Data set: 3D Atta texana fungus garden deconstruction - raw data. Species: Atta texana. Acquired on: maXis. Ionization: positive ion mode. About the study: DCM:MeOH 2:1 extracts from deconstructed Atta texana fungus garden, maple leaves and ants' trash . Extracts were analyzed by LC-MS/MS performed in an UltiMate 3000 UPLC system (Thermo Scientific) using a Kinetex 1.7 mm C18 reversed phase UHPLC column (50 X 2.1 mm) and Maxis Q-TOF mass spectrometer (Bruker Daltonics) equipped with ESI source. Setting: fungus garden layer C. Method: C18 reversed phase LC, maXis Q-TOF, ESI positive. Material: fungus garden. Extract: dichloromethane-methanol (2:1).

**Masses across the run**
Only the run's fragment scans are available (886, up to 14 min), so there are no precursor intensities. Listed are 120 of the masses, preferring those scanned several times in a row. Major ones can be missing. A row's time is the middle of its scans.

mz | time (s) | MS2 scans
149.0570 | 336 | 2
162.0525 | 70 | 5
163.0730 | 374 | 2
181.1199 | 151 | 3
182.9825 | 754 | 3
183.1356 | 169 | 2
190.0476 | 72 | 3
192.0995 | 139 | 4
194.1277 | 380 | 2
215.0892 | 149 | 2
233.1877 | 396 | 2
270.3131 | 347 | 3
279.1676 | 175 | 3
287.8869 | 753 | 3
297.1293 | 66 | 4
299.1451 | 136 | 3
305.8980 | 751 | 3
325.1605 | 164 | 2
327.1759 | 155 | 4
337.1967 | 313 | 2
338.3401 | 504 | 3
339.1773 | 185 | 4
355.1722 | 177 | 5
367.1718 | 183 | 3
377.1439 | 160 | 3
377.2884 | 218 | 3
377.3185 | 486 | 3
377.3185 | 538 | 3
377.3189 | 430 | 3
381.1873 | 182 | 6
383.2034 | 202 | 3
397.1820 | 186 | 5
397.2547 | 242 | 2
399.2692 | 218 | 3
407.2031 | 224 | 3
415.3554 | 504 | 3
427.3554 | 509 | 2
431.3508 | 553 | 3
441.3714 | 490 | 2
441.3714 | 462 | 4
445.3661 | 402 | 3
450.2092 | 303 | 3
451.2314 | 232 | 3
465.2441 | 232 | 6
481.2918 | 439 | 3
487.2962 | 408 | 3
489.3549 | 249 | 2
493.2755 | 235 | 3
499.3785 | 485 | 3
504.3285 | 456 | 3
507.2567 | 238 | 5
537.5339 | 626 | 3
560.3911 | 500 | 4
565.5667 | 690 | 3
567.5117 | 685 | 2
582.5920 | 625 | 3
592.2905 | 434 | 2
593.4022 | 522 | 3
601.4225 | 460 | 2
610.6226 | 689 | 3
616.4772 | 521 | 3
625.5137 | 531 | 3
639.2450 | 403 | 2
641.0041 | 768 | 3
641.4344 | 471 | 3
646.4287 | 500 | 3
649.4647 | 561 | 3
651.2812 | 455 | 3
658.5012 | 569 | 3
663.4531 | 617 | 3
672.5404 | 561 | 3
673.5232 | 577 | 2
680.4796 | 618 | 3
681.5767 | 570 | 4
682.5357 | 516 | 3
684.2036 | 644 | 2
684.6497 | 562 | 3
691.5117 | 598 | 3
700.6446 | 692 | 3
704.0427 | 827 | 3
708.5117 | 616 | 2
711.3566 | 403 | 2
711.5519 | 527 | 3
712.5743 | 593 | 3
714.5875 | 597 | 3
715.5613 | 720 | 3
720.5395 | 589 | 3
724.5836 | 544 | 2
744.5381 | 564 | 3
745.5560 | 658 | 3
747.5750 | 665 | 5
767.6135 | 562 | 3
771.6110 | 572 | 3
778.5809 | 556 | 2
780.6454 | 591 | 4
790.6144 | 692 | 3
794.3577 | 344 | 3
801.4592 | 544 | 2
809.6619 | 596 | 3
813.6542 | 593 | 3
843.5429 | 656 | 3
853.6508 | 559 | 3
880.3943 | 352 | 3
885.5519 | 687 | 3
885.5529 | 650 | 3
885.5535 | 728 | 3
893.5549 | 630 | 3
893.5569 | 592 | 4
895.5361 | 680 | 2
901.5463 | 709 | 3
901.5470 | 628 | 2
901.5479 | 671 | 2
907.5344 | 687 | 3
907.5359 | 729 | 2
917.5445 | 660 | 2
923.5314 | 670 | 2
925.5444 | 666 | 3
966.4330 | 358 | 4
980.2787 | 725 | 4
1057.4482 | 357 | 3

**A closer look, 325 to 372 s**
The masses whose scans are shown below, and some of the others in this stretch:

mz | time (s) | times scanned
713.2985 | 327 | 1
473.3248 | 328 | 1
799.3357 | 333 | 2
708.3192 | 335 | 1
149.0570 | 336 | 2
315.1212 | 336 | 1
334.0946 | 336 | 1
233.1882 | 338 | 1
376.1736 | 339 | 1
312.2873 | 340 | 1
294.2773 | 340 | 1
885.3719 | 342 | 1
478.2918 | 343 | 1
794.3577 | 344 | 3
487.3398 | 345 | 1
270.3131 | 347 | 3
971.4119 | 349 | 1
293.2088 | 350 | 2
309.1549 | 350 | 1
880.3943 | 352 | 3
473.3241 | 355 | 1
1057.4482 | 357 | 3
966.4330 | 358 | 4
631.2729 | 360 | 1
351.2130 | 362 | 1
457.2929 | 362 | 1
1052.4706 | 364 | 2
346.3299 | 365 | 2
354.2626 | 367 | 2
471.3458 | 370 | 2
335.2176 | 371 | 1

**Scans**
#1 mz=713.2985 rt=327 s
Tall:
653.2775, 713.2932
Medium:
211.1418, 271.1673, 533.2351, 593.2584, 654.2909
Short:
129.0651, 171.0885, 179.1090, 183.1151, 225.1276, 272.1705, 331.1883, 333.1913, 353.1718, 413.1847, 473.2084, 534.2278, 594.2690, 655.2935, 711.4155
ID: Neutral losses: C2H4O2 to 653.2775, C6H12O6 to 533.2351. Fragments with one fitting formula: 129.0651 C5H9N2O2+. No confident formula. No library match.

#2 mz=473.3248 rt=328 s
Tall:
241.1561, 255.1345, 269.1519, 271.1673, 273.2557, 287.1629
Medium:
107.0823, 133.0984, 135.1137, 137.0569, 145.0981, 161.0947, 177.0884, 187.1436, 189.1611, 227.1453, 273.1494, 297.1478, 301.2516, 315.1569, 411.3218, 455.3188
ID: The ion is C29H45O5+. A better scan would help confirm this.

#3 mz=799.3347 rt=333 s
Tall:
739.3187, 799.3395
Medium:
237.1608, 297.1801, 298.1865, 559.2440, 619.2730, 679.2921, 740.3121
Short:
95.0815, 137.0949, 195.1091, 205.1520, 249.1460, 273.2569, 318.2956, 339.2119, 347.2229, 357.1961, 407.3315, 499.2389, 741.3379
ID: Neutral losses: C6H12O6 to 619.2730. No confident formula. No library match.

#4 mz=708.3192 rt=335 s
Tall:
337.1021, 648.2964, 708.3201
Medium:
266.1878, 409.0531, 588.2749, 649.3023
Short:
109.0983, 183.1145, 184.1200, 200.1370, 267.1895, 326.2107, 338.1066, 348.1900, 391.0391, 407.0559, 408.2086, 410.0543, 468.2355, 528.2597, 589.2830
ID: Neutral losses: C2H4O2 to 648.2964. No confident formula. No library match.

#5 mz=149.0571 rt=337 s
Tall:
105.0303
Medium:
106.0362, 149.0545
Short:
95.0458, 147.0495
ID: C7H10NaO2+; most likely C7H10O2 as [M+Na]+. No structure assigned.
Fragment ions:
  105.0303: C5H6NaO+ (C2H4O lost)
  95.0458: C4H8NaO+ (C3H2O lost)

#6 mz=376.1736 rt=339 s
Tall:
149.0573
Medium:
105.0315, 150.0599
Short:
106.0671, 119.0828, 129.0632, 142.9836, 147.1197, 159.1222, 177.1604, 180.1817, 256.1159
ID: The ion is C20H26NO6+. A better scan would help confirm this. Some main peaks are unassigned, so the spectrum may be mixed.

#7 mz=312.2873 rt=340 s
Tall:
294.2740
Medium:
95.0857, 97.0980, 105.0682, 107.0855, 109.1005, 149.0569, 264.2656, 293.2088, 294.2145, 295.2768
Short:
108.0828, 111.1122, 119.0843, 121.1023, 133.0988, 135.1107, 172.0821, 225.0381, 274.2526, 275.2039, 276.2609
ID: The ion is C19H38NO2+. Some main peaks are unassigned, so the spectrum may be mixed.

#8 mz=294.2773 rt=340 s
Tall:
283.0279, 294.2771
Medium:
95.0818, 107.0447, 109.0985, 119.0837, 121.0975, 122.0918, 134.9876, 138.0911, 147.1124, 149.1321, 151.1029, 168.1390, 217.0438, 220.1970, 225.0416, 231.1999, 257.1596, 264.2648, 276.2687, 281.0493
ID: Tentative composition C19H36NO+. A better scan would help confirm this.

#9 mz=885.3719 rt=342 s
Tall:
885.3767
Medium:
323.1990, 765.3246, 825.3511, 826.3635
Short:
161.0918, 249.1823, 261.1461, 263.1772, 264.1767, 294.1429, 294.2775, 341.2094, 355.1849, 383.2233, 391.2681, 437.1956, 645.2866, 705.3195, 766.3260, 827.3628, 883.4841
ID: Neutral losses: C2H4O2 to 825.3511. Fragments with one fitting formula: 161.0918 C6H13N2O3+. No confident formula. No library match.

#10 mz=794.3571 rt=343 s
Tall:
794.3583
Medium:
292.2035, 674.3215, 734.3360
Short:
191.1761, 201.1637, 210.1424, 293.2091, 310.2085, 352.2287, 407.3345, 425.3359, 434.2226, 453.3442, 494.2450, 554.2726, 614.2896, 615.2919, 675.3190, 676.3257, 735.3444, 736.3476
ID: Neutral losses: C2H4O2 to 734.3360. No confident formula. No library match.

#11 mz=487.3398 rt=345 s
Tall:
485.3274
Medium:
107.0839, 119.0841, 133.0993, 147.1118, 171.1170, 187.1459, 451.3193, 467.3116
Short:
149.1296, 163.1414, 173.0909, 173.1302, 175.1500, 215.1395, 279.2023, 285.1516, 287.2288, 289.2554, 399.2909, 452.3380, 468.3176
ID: The ion is C30H47O5+.

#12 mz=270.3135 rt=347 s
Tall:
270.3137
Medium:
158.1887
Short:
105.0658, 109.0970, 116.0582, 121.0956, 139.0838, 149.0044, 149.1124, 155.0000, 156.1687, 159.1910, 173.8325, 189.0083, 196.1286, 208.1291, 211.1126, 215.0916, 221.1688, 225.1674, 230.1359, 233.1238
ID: The ion is C18H40N+. A better scan would help confirm this.

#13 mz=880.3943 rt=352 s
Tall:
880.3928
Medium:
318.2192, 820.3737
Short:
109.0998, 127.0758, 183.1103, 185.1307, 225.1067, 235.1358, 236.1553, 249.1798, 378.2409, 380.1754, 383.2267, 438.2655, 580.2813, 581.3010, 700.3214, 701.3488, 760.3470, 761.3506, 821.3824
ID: Neutral losses: C2H4O2 to 820.3737. Fragments with one fitting formula: 127.0758 C7H11O2+. No confident formula. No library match.

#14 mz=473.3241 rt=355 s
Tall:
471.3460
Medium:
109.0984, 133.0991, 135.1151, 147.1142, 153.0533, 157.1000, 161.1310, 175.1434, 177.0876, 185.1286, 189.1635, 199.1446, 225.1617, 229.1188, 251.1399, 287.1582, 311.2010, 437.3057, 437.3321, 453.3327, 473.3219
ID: The ion is C29H45O5+. A better scan would help confirm this. Some main peaks are unassigned, so the spectrum may be mixed.

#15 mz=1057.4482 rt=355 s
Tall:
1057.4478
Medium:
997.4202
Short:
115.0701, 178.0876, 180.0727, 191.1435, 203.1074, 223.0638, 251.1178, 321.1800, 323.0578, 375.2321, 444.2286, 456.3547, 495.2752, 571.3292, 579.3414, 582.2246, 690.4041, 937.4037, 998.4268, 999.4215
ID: Tentative composition C48H74NaO24+. A better scan would help confirm this.
Fragment ions:
  998.4268: C46H71NaO22+•
  997.4202: C46H70NaO22+ (C2H4O2 lost)
  456.3547: C28H49NaO3+•
  375.2321: C26H31O2+
  323.0578: C9H16NaO11+
  203.1074: C13H15O2+
  191.1435: C13H19O+

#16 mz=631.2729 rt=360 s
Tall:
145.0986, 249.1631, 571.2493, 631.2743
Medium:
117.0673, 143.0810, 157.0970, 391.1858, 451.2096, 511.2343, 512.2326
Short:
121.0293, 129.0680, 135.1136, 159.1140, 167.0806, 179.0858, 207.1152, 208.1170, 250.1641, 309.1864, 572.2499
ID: Tentative composition C31H44NaO12+.
Fragment ions:
  631.2743: C31H44NaO12+ precursor
  571.2493: C29H40NaO10+ (C2H4O2 lost)
  511.2343: C29H35O8+
  451.2096: C25H32NaO6+ (C6H12O6 lost)
  391.1858: C23H28NaO4+
  249.1631: C19H21+
  179.0858: C14H11+
Ranked candidates for C31H44O12 [M+Na]+:
  0.11 CCC(C)(OC(C)=O)C(=O)OC1C(O)CC2C(C)(C3CC4C=COC4O3)C(C)CC(OC(C)=O)C2(COC(C)=O)C12CO2
  0.04 CC(=O)OCC1CC(OC(C)=O)C2(CO2)C2C(OC(C)=O)C3CC(=O)C(C)C(C(OC(C)=O)C(OC(C)=O)C12C)C3(C)C (in silico)
  0.85 none of these

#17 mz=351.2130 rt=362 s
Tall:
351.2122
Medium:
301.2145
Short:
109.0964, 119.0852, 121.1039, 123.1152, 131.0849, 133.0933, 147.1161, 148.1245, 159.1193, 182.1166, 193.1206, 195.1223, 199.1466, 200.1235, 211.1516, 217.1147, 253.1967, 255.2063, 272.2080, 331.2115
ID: Fragments with one fitting formula: 147.1161 C11H15+, 131.0849 C10H11+, 119.0852 C9H11+. No confident formula. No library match.

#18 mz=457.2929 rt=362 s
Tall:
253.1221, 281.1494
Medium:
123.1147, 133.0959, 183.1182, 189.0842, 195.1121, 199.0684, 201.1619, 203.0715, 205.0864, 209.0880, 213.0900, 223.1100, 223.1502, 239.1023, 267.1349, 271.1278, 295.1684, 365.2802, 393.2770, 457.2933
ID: Tentative composition C28H41O5+. A better scan would help confirm this. Some main peaks are unassigned, so the spectrum may be mixed.

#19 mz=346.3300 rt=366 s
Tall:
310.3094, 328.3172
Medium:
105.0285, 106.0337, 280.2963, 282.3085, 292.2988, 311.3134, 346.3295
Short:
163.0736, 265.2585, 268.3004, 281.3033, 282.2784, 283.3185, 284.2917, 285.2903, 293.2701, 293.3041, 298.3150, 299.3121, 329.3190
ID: The ion is C20H44NO3+. A better scan would help confirm this.

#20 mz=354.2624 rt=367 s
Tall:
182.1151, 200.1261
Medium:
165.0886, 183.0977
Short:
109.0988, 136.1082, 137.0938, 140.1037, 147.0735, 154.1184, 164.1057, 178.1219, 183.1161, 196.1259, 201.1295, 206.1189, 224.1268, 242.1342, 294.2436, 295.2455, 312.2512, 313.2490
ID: The ion is C20H36NO4+. A better scan would help confirm this. Some main peaks are unassigned, so the spectrum may be mixed.

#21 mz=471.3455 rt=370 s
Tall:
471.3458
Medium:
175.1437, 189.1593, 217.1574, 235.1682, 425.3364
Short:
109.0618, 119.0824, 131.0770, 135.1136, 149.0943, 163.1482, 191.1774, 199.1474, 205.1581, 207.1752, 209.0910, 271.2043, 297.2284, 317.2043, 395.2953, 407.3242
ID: [M+H]+ of C30H46O4; a weak lead is enoxolone, CC1(C(=O)O)CCC2(C)CCC3(C)C(=CC(=O)C4C5(C)CCC(O)C(C)(C)C5CCC43C)C2C1 or something close to it.

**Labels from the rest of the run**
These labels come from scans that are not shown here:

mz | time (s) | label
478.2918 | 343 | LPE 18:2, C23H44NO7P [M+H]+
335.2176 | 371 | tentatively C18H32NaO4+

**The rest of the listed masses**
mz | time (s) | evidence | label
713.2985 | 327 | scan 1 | unknown
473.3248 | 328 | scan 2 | probably C29H45O5+
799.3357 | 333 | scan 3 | unknown
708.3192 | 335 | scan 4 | unknown
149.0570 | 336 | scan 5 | probably C7H10O2 [M+Na]+
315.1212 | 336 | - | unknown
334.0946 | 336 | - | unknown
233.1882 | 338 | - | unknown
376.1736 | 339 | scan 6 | probably C20H26NO6+ (the spectrum may be mixed)
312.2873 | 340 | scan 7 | probably C19H38NO2+ (the spectrum may be mixed)
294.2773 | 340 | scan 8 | tentatively C19H36NO+
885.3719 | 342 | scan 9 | unknown
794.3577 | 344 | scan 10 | unknown
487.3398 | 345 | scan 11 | probably C30H47O5+
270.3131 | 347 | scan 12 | probably C18H40N+
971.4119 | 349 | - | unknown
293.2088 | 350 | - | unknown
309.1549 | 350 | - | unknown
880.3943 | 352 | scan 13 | unknown
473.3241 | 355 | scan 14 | probably C29H45O5+ (the spectrum may be mixed)
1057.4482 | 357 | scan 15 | tentatively C48H74NaO24+
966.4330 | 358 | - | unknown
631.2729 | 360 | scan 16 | tentatively C31H44NaO12+
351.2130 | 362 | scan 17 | unknown
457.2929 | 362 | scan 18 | tentatively C28H41O5+ (the spectrum may be mixed)
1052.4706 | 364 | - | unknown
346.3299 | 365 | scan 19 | probably C20H44NO3+
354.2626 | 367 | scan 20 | probably C20H36NO4+ (the spectrum may be mixed)
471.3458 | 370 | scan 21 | tentatively enoxolone or an isomer, C30H46O4 [M+H]+